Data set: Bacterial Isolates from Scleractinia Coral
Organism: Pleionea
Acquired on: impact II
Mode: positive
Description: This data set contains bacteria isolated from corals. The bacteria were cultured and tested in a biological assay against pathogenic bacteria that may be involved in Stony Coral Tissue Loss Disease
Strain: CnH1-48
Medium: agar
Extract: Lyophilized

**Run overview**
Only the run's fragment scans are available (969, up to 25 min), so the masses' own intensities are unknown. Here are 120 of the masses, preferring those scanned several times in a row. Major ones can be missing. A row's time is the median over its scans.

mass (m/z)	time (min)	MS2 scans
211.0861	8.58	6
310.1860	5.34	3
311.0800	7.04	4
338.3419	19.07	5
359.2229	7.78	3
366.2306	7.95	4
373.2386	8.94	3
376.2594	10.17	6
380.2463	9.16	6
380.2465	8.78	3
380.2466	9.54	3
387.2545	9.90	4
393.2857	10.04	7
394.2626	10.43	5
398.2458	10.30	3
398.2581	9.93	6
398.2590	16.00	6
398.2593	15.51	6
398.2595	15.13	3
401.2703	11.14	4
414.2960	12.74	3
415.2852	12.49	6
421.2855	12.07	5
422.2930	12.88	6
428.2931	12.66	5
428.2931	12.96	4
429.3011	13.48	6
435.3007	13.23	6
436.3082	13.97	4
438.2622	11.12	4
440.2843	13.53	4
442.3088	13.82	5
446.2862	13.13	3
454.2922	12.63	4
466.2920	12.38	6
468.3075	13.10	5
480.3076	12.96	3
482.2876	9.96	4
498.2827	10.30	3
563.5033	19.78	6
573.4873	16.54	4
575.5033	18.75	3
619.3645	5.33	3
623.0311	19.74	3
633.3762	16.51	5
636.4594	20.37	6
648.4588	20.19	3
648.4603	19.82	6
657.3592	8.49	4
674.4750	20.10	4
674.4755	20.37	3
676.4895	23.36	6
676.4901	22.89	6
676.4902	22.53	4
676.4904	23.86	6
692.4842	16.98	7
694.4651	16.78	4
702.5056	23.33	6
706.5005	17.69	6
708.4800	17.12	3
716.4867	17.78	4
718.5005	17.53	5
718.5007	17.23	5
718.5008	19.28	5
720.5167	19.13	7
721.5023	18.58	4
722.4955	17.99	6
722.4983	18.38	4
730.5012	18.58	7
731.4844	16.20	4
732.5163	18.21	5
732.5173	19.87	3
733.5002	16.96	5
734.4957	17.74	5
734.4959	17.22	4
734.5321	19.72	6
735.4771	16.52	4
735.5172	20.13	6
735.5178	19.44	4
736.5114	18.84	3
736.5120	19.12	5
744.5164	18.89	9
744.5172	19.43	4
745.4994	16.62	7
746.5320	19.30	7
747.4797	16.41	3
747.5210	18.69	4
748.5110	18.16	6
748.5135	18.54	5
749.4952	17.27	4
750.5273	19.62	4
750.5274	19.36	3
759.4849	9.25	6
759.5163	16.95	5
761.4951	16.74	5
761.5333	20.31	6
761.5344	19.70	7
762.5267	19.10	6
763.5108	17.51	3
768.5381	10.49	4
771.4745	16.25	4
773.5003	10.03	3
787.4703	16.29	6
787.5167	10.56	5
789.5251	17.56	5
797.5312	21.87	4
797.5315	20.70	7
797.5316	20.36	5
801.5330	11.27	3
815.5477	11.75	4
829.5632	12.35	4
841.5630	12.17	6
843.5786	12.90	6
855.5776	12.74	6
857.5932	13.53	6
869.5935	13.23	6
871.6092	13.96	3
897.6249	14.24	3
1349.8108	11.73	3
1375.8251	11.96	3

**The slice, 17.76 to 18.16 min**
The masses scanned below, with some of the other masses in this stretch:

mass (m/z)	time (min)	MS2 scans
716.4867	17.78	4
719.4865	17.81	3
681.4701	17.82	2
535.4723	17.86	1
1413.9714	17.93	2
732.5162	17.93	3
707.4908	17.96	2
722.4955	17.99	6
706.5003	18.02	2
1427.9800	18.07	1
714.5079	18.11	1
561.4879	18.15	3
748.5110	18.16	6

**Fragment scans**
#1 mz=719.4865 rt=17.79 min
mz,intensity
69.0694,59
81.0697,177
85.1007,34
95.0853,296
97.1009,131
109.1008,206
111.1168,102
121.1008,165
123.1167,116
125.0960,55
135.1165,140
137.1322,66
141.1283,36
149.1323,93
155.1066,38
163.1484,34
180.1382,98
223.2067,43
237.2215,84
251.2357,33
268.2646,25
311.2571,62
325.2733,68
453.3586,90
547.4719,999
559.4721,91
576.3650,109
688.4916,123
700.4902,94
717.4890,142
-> Best ion formula, uncertain: C38H72O10P+.
Annotated peaks:
m/z 559.4721 C36H63O4+
m/z 547.4719 C35H63O4+
m/z 453.3586 C27H49O5+
m/z 325.2733 C20H37O3+
m/z 311.2571 C19H35O3+
m/z 237.2215 C16H29O+
m/z 223.2067 C15H27O+
m/z 149.1323 C11H17+
m/z 137.1322 C10H17+
m/z 135.1165 C10H15+
m/z 125.0960 C8H13O+
m/z 123.1167 C9H15+
m/z 121.1008 C9H13+
m/z 111.1168 C8H15+
m/z 109.1008 C8H13+
m/z 97.1009 C7H13+
m/z 95.0853 C7H11+
m/z 81.0697 C6H9+
m/z 69.0694 C5H9+

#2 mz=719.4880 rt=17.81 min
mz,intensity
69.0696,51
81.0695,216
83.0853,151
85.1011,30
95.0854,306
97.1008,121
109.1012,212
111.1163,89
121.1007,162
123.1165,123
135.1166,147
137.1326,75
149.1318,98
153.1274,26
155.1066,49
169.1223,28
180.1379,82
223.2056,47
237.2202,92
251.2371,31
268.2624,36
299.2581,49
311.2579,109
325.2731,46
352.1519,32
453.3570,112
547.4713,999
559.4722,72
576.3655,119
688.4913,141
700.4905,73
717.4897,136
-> Best ion formula, uncertain: C38H72O10P+.
Annotated peaks:
m/z 559.4722 C36H63O4+
m/z 547.4713 C35H63O4+
m/z 453.3570 C27H49O5+
m/z 325.2731 C20H37O3+
m/z 311.2579 C19H35O3+
m/z 299.2581 C18H35O3+
m/z 237.2202 C16H29O+
m/z 223.2056 C15H27O+
m/z 155.1066 C9H15O2+
m/z 149.1318 C11H17+
m/z 137.1326 C10H17+
m/z 135.1166 C10H15+
m/z 123.1165 C9H15+
m/z 121.1007 C9H13+
m/z 111.1163 C8H15+
m/z 109.1012 C8H13+
m/z 97.1008 C7H13+
m/z 95.0854 C7H11+
m/z 83.0853 C6H11+
m/z 81.0695 C6H9+
m/z 69.0696 C5H9+

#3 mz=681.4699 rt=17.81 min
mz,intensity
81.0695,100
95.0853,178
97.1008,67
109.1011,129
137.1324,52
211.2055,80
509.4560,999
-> Ion C35H70O10P+, likely [M+H]+ of C35H69O10P; structure open. Confidence 0.99. Class: Glycerophospholipids.
Annotated peaks:
m/z 509.4560 C32H61O4+
m/z 211.2055 C14H27O+
m/z 137.1324 C10H17+
m/z 109.1011 C8H13+
m/z 97.1008 C7H13+
m/z 95.0853 C7H11+
m/z 81.0695 C6H9+

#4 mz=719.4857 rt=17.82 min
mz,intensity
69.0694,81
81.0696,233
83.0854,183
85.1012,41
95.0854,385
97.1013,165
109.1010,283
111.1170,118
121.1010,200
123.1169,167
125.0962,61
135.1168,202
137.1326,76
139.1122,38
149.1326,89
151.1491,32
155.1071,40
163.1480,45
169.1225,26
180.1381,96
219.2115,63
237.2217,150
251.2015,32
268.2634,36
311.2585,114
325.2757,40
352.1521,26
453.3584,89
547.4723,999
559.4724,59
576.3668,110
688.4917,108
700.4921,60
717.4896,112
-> Best ion formula, uncertain: C38H72O10P+.
Annotated peaks:
m/z 559.4724 C36H63O4+
m/z 547.4723 C35H63O4+
m/z 453.3584 C27H49O5+
m/z 311.2585 C19H35O3+
m/z 237.2217 C16H29O+
m/z 219.2115 C16H27+
m/z 163.1480 C12H19+
m/z 149.1326 C11H17+
m/z 137.1326 C10H17+
m/z 135.1168 C10H15+
m/z 125.0962 C8H13O+
m/z 123.1169 C9H15+
m/z 121.1010 C9H13+
m/z 111.1170 C8H15+
m/z 109.1010 C8H13+
m/z 97.1013 C7H13+
m/z 95.0854 C7H11+
m/z 85.1012 C6H13+
m/z 83.0854 C6H11+
m/z 81.0696 C6H9+
m/z 69.0694 C5H9+

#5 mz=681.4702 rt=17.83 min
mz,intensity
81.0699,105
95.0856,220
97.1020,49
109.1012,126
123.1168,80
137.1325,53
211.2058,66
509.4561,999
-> Ion C35H70O10P+, likely [M+H]+ of C35H69O10P; structure open. Confidence 0.99. Class: Glycerophospholipids.
Annotated peaks:
m/z 509.4561 C32H61O4+
m/z 211.2058 C14H27O+
m/z 137.1325 C10H17+
m/z 123.1168 C9H15+
m/z 109.1012 C8H13+
m/z 97.1020 C7H13+
m/z 95.0856 C7H11+
m/z 81.0699 C6H9+

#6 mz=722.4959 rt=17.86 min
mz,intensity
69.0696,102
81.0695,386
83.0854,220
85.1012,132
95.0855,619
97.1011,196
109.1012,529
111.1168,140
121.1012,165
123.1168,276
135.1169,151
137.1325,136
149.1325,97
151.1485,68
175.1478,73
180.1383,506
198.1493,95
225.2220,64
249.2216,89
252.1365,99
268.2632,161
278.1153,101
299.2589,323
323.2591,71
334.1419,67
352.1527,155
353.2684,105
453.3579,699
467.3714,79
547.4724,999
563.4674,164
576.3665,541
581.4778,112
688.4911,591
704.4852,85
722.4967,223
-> Best ion formula, uncertain: C37H73NO10P+. Another ion of the same compound would help confirm this. Confidence 0.86.
Annotated peaks:
m/z 722.4967 precursor
m/z 704.4852 C37H71NO9P+ (H2O lost)
m/z 581.4778 C35H65O6+
m/z 576.3665 C29H55NO8P+
m/z 563.4674 C35H63O5+
m/z 547.4724 C35H63O4+
m/z 467.3714 C28H51O5+
m/z 453.3579 C27H49O5+
m/z 353.2684 C21H37O4+
m/z 323.2591 C20H35O3+
m/z 299.2589 C18H35O3+
m/z 278.1153 C11H21NO5P+
m/z 268.2632 C17H34NO+
m/z 252.1365 C10H23NO4P+
m/z 249.2216 C17H29O+
m/z 225.2220 C15H29O+
m/z 198.1493 C11H20NO2+
m/z 180.1383 C11H18NO+
m/z 175.1478 C13H19+
m/z 151.1485 C11H19+
m/z 149.1325 C11H17+
m/z 137.1325 C10H17+
m/z 135.1169 C10H15+
m/z 123.1168 C9H15+
m/z 121.1012 C9H13+
m/z 111.1168 C8H15+
m/z 109.1012 C8H13+
m/z 97.1011 C7H13+
m/z 95.0855 C7H11+
m/z 85.1012 C6H13+
m/z 83.0854 C6H11+
m/z 81.0695 C6H9+
m/z 69.0696 C5H9+

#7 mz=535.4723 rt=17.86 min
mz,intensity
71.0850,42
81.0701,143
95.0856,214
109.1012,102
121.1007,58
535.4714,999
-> Best ion formula, uncertain: C34H63O4+. Confidence 0.59.
Annotated peaks:
m/z 535.4714 precursor
m/z 121.1007 C9H13+
m/z 109.1012 C8H13+
m/z 95.0856 C7H11+
m/z 81.0701 C6H9+
m/z 71.0850 C5H11+

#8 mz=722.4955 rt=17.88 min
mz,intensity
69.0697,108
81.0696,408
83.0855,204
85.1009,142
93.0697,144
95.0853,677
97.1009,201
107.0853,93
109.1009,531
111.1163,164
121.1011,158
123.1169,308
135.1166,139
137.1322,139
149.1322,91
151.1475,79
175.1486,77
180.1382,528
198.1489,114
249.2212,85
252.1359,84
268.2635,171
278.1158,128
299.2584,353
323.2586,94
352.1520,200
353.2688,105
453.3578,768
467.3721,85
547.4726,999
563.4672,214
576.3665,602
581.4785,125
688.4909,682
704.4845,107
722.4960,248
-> Best ion formula, uncertain: C37H73NO10P+. Another ion of the same compound would help confirm this. Confidence 0.88.
Annotated peaks:
m/z 722.4960 precursor
m/z 704.4845 C37H71NO9P+ (H2O lost)
m/z 581.4785 C35H65O6+
m/z 576.3665 C29H55NO8P+
m/z 563.4672 C35H63O5+
m/z 547.4726 C35H63O4+
m/z 467.3721 C28H51O5+
m/z 453.3578 C27H49O5+
m/z 353.2688 C21H37O4+
m/z 323.2586 C20H35O3+
m/z 299.2584 C18H35O3+
m/z 268.2635 C17H34NO+
m/z 252.1359 C10H23NO4P+
m/z 249.2212 C17H29O+
m/z 198.1489 C11H20NO2+
m/z 180.1382 C11H18NO+
m/z 175.1486 C13H19+
m/z 151.1475 C11H19+
m/z 149.1322 C11H17+
m/z 137.1322 C10H17+
m/z 135.1166 C10H15+
m/z 123.1169 C9H15+
m/z 121.1011 C9H13+
m/z 111.1163 C8H15+
m/z 109.1009 C8H13+
m/z 107.0853 C8H11+
m/z 97.1009 C7H13+
m/z 95.0853 C7H11+
m/z 93.0697 C7H9+
m/z 85.1009 C6H13+
m/z 83.0855 C6H11+
m/z 81.0696 C6H9+
m/z 69.0697 C5H9+

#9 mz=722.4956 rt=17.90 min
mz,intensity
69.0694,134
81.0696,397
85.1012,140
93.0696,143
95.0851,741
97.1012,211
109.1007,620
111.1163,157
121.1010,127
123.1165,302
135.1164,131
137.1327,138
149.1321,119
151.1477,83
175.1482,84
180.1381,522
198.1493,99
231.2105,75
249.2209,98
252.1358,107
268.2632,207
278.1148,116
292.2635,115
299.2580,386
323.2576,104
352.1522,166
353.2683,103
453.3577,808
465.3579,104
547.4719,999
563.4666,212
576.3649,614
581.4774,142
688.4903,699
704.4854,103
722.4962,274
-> Neutral losses: H2O to 704.4854, C2H8NO4P to 581.4774. Tentative formulas, best first: C37H73NO10P+, score 0.81; C44H68NO7+, score 0.14. If right, neutral C37H72NO10P, [M+H]+. If C37H73NO10P+: peaks explained: 704.4854 C37H71NO9P+, 581.4774 C35H65O6+, 576.3649 C29H55NO8P+, 563.4666 C35H63O5+, 547.4719 C35H63O4+, 465.3579 C28H49O5+, 453.3577 C27H49O5+, 353.2683 C21H37O4+, 323.2576 C20H35O3+, 299.2580 C18H35O3+, 292.2635 C19H34NO+, 278.1148 C11H21NO5P+, 268.2632 C17H34NO+, 252.1358 C10H23NO4P+, 249.2209 C17H29O+, 231.2105 C17H27+, 198.1493 C11H20NO2+, 180.1381 C11H18NO+, 175.1482 C13H19+, 151.1477 C11H19+, 149.1321 C11H17+, 137.1327 C10H17+, 135.1164 C10H15+, 123.1165 C9H15+, 121.1010 C9H13+, 111.1163 C8H15+, 109.1007 C8H13+, 97.1012 C7H13+, 95.0851 C7H11+, 93.0696 C7H9+, 85.1012 C6H13+, 81.0696 C6H9+, 69.0694 C5H9+. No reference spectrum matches.

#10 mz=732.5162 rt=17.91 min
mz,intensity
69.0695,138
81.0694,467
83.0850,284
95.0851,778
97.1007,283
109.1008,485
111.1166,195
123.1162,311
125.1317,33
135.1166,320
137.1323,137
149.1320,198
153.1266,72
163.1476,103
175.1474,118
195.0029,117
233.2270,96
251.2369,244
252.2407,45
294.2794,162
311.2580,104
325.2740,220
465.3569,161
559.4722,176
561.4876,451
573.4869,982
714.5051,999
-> Best ion formula, uncertain: C39H75NO9P+. Confidence 0.62.
Annotated peaks:
m/z 714.5051 C39H73NO8P+ (H2O lost)
m/z 573.4869 C37H65O4+
m/z 561.4876 C36H65O4+
m/z 559.4722 C36H63O4+
m/z 465.3569 C28H49O5+
m/z 325.2740 C20H37O3+
m/z 311.2580 C19H35O3+
m/z 294.2794 C19H36NO+
m/z 251.2369 C17H31O+
m/z 233.2270 C17H29+
m/z 175.1474 C13H19+
m/z 163.1476 C12H19+
m/z 153.1266 C10H17O+
m/z 149.1320 C11H17+
m/z 137.1323 C10H17+
m/z 135.1166 C10H15+
m/z 123.1162 C9H15+
m/z 111.1166 C8H15+
m/z 109.1008 C8H13+
m/z 97.1007 C7H13+
m/z 95.0851 C7H11+
m/z 83.0850 C6H11+
m/z 81.0694 C6H9+
m/z 69.0695 C5H9+

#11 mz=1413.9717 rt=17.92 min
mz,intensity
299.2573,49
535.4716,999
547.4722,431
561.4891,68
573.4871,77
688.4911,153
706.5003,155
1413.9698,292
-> Best ion formula, uncertain: C74H143O20P2+. Another ion of the same compound would help confirm this. Much of the strong signal is not assigned to this ion.

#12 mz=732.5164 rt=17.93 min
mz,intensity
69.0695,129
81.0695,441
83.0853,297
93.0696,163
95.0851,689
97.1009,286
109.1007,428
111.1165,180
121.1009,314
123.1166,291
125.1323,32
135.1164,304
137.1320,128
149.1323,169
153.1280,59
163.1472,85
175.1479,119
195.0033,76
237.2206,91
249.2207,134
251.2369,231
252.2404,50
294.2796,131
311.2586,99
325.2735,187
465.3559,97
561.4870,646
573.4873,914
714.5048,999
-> Best ion formula, uncertain: C39H75NO9P+. Confidence 0.62.
Annotated peaks:
m/z 714.5048 C39H73NO8P+ (H2O lost)
m/z 573.4873 C37H65O4+
m/z 561.4870 C36H65O4+
m/z 465.3559 C28H49O5+
m/z 325.2735 C20H37O3+
m/z 311.2586 C19H35O3+
m/z 294.2796 C19H36NO+
m/z 251.2369 C17H31O+
m/z 249.2207 C17H29O+
m/z 237.2206 C16H29O+
m/z 175.1479 C13H19+
m/z 163.1472 C12H19+
m/z 153.1280 C10H17O+
m/z 149.1323 C11H17+
m/z 137.1320 C10H17+
m/z 135.1164 C10H15+
m/z 123.1166 C9H15+
m/z 121.1009 C9H13+
m/z 111.1165 C8H15+
m/z 109.1007 C8H13+
m/z 97.1009 C7H13+
m/z 95.0851 C7H11+
m/z 93.0696 C7H9+
m/z 83.0853 C6H11+
m/z 81.0695 C6H9+
m/z 69.0695 C5H9+

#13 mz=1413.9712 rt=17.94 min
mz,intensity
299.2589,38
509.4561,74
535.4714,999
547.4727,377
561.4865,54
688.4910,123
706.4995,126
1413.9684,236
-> Best ion formula, uncertain: C74H143O20P2+. Another ion of the same compound would help confirm this. Much of the strong signal is not assigned to this ion.

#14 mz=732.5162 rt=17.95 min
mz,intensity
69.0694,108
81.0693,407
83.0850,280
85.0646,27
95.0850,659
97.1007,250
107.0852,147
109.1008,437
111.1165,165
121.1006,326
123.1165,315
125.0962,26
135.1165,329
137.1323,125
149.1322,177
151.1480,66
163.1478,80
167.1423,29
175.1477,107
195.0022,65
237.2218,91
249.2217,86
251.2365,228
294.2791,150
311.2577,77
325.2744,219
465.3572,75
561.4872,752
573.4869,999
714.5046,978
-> Best ion formula, uncertain: C39H75NO9P+. Confidence 0.62.
Annotated peaks:
m/z 714.5046 C39H73NO8P+ (H2O lost)
m/z 573.4869 C37H65O4+
m/z 561.4872 C36H65O4+
m/z 465.3572 C28H49O5+
m/z 325.2744 C20H37O3+
m/z 311.2577 C19H35O3+
m/z 294.2791 C19H36NO+
m/z 251.2365 C17H31O+
m/z 249.2217 C17H29O+
m/z 237.2218 C16H29O+
m/z 175.1477 C13H19+
m/z 163.1478 C12H19+
m/z 151.1480 C11H19+
m/z 149.1322 C11H17+
m/z 137.1323 C10H17+
m/z 135.1165 C10H15+
m/z 123.1165 C9H15+
m/z 121.1006 C9H13+
m/z 111.1165 C8H15+
m/z 109.1008 C8H13+
m/z 107.0852 C8H11+
m/z 97.1007 C7H13+
m/z 95.0850 C7H11+
m/z 83.0850 C6H11+
m/z 81.0693 C6H9+
m/z 69.0694 C5H9+

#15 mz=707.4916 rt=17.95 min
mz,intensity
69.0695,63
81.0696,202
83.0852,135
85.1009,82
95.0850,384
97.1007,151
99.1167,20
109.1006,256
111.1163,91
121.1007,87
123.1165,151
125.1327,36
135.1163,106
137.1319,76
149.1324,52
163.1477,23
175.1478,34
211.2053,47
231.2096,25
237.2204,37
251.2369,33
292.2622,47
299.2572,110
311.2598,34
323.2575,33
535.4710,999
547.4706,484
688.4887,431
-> Ion C37H72O10P+, likely [M+H]+ of C37H71O10P; structure open. Confidence 0.96. Class: Glycerophospholipids.
Annotated peaks:
m/z 547.4706 C35H63O4+
m/z 535.4710 C34H63O4+
m/z 299.2572 C18H35O3+
m/z 211.2053 C14H27O+
m/z 149.1324 C11H17+
m/z 137.1319 C10H17+
m/z 135.1163 C10H15+
m/z 123.1165 C9H15+
m/z 121.1007 C9H13+
m/z 111.1163 C8H15+
m/z 109.1006 C8H13+
m/z 97.1007 C7H13+
m/z 95.0850 C7H11+
m/z 85.1009 C6H13+
m/z 83.0852 C6H11+
m/z 81.0696 C6H9+
m/z 69.0695 C5H9+

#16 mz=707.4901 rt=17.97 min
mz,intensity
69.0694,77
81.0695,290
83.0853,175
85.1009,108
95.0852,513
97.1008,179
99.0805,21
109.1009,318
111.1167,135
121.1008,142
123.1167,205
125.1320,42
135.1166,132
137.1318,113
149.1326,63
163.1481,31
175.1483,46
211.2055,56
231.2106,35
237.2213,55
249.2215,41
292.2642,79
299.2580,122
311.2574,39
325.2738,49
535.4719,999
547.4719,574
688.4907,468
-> Ion C37H72O10P+, likely [M+H]+ of C37H71O10P; structure open. Confidence 0.89. Class: Glycerophospholipids. This scan alone may not settle the call.
Annotated peaks:
m/z 547.4719 C35H63O4+
m/z 535.4719 C34H63O4+
m/z 325.2738 C20H37O3+
m/z 299.2580 C18H35O3+
m/z 249.2215 C17H29O+
m/z 237.2213 C16H29O+
m/z 211.2055 C14H27O+
m/z 175.1483 C13H19+
m/z 149.1326 C11H17+
m/z 137.1318 C10H17+
m/z 135.1166 C10H15+
m/z 125.1320 C9H17+
m/z 123.1167 C9H15+
m/z 121.1008 C9H13+
m/z 111.1167 C8H15+
m/z 109.1009 C8H13+
m/z 97.1008 C7H13+
m/z 95.0852 C7H11+
m/z 85.1009 C6H13+
m/z 83.0853 C6H11+
m/z 81.0695 C6H9+
m/z 69.0694 C5H9+

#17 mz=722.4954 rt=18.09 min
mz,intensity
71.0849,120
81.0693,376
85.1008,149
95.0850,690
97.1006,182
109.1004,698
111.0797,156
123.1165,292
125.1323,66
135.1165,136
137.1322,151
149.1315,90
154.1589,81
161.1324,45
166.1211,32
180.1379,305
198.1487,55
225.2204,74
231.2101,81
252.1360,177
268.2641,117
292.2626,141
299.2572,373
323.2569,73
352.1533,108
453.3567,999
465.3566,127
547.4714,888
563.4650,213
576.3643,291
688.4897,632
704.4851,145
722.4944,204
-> Neutral losses: H2O to 704.4851. Tentative formulas, best first: C37H73NO10P+, score 0.81; C44H68NO7+, score 0.15. If right, neutral C37H72NO10P, [M+H]+. If C37H73NO10P+: assigned ions: 704.4851 C37H71NO9P+, 576.3643 C29H55NO8P+, 563.4650 C35H63O5+, 547.4714 C35H63O4+, 465.3566 C28H49O5+, 453.3567 C27H49O5+, 323.2569 C20H35O3+, 299.2572 C18H35O3+, 292.2626 C19H34NO+, 268.2641 C17H34NO+, 252.1360 C10H23NO4P+, 231.2101 C17H27+, 225.2204 C15H29O+, 198.1487 C11H20NO2+, 180.1379 C11H18NO+, 161.1324 C12H17+, 154.1589 C10H20N+, 149.1315 C11H17+, 137.1322 C10H17+, 135.1165 C10H15+, 125.1323 C9H17+, 123.1165 C9H15+, 111.0797 C7H11O+, 109.1004 C8H13+, 97.1006 C7H13+, 95.0850 C7H11+, 85.1008 C6H13+, 81.0693 C6H9+, 71.0849 C5H11+. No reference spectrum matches.

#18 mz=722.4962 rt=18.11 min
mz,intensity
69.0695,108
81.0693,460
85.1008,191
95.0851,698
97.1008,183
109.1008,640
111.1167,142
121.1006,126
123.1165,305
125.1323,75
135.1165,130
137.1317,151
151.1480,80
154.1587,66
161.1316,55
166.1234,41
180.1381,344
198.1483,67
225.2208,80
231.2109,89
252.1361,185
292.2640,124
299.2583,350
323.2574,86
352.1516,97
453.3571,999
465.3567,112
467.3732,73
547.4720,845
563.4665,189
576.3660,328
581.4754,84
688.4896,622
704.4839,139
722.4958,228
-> Neutral losses: H2O to 704.4839. Tentative formulas, best first: C37H73NO10P+, score 0.80; C44H68NO7+, score 0.16. If right, neutral C37H72NO10P, [M+H]+. If C37H73NO10P+: fragment formulas: 704.4839 C37H71NO9P+, 581.4754 C35H65O6+, 576.3660 C29H55NO8P+, 563.4665 C35H63O5+, 547.4720 C35H63O4+, 467.3732 C28H51O5+, 465.3567 C28H49O5+, 453.3571 C27H49O5+, 352.1516 C14H27NO7P+, 323.2574 C20H35O3+, 299.2583 C18H35O3+, 292.2640 C19H34NO+, 252.1361 C10H23NO4P+, 231.2109 C17H27+, 225.2208 C15H29O+, 198.1483 C11H20NO2+, 180.1381 C11H18NO+, 166.1234 C10H16NO+, 161.1316 C12H17+, 154.1587 C10H20N+, 151.1480 C11H19+, 137.1317 C10H17+, 135.1165 C10H15+, 125.1323 C9H17+, 123.1165 C9H15+, 121.1006 C9H13+, 111.1167 C8H15+, 109.1008 C8H13+, 97.1008 C7H13+, 95.0851 C7H11+, 85.1008 C6H13+, 81.0693 C6H9+, 69.0695 C5H9+. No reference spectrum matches.

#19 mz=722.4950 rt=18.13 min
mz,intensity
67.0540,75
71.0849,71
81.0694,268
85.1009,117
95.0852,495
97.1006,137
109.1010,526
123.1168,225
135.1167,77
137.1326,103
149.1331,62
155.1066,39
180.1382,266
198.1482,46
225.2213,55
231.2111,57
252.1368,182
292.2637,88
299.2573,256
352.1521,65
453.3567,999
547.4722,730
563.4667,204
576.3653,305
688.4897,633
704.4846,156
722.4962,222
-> Neutral losses: H2O to 704.4846. Tentative formulas, best first: C37H73NO10P+, score 0.76; C44H68NO7+, score 0.14. If right, neutral C37H72NO10P, [M+H]+. If C37H73NO10P+: peaks explained: 704.4846 C37H71NO9P+, 576.3653 C29H55NO8P+, 563.4667 C35H63O5+, 547.4722 C35H63O4+, 453.3567 C27H49O5+, 299.2573 C18H35O3+, 292.2637 C19H34NO+, 231.2111 C17H27+, 225.2213 C15H29O+, 198.1482 C11H20NO2+, 180.1382 C11H18NO+, 149.1331 C11H17+, 137.1326 C10H17+, 135.1167 C10H15+, 123.1168 C9H15+, 109.1010 C8H13+, 97.1006 C7H13+, 95.0852 C7H11+, 85.1009 C6H13+, 81.0694 C6H9+, 71.0849 C5H11+, 67.0540 C5H7+. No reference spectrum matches.

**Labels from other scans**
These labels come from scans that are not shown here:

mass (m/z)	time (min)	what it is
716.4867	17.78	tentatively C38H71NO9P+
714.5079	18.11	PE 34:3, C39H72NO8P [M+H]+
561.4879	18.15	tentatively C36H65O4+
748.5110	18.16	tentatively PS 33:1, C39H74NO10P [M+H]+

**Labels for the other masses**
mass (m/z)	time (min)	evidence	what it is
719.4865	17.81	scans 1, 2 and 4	tentatively C38H72O10P+
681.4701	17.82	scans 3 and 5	probably C35H69O10P [M+H]+
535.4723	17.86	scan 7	tentatively C34H63O4+
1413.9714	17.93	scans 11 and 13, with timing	probably [2M+H]+ of the molecule that gives 707.4908 (C37H71O10P)
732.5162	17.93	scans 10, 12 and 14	tentatively C39H75NO9P+
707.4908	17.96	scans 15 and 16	probably C37H71O10P [M+H]+
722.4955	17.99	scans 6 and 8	tentatively C37H73NO10P+
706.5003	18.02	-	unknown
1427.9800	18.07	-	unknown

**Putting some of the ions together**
- At 17.96 min, 2 masses probably come from one molecule, C37H71O10P: 707.4908 [M+H]+ and 1413.9714 [2M+H]+.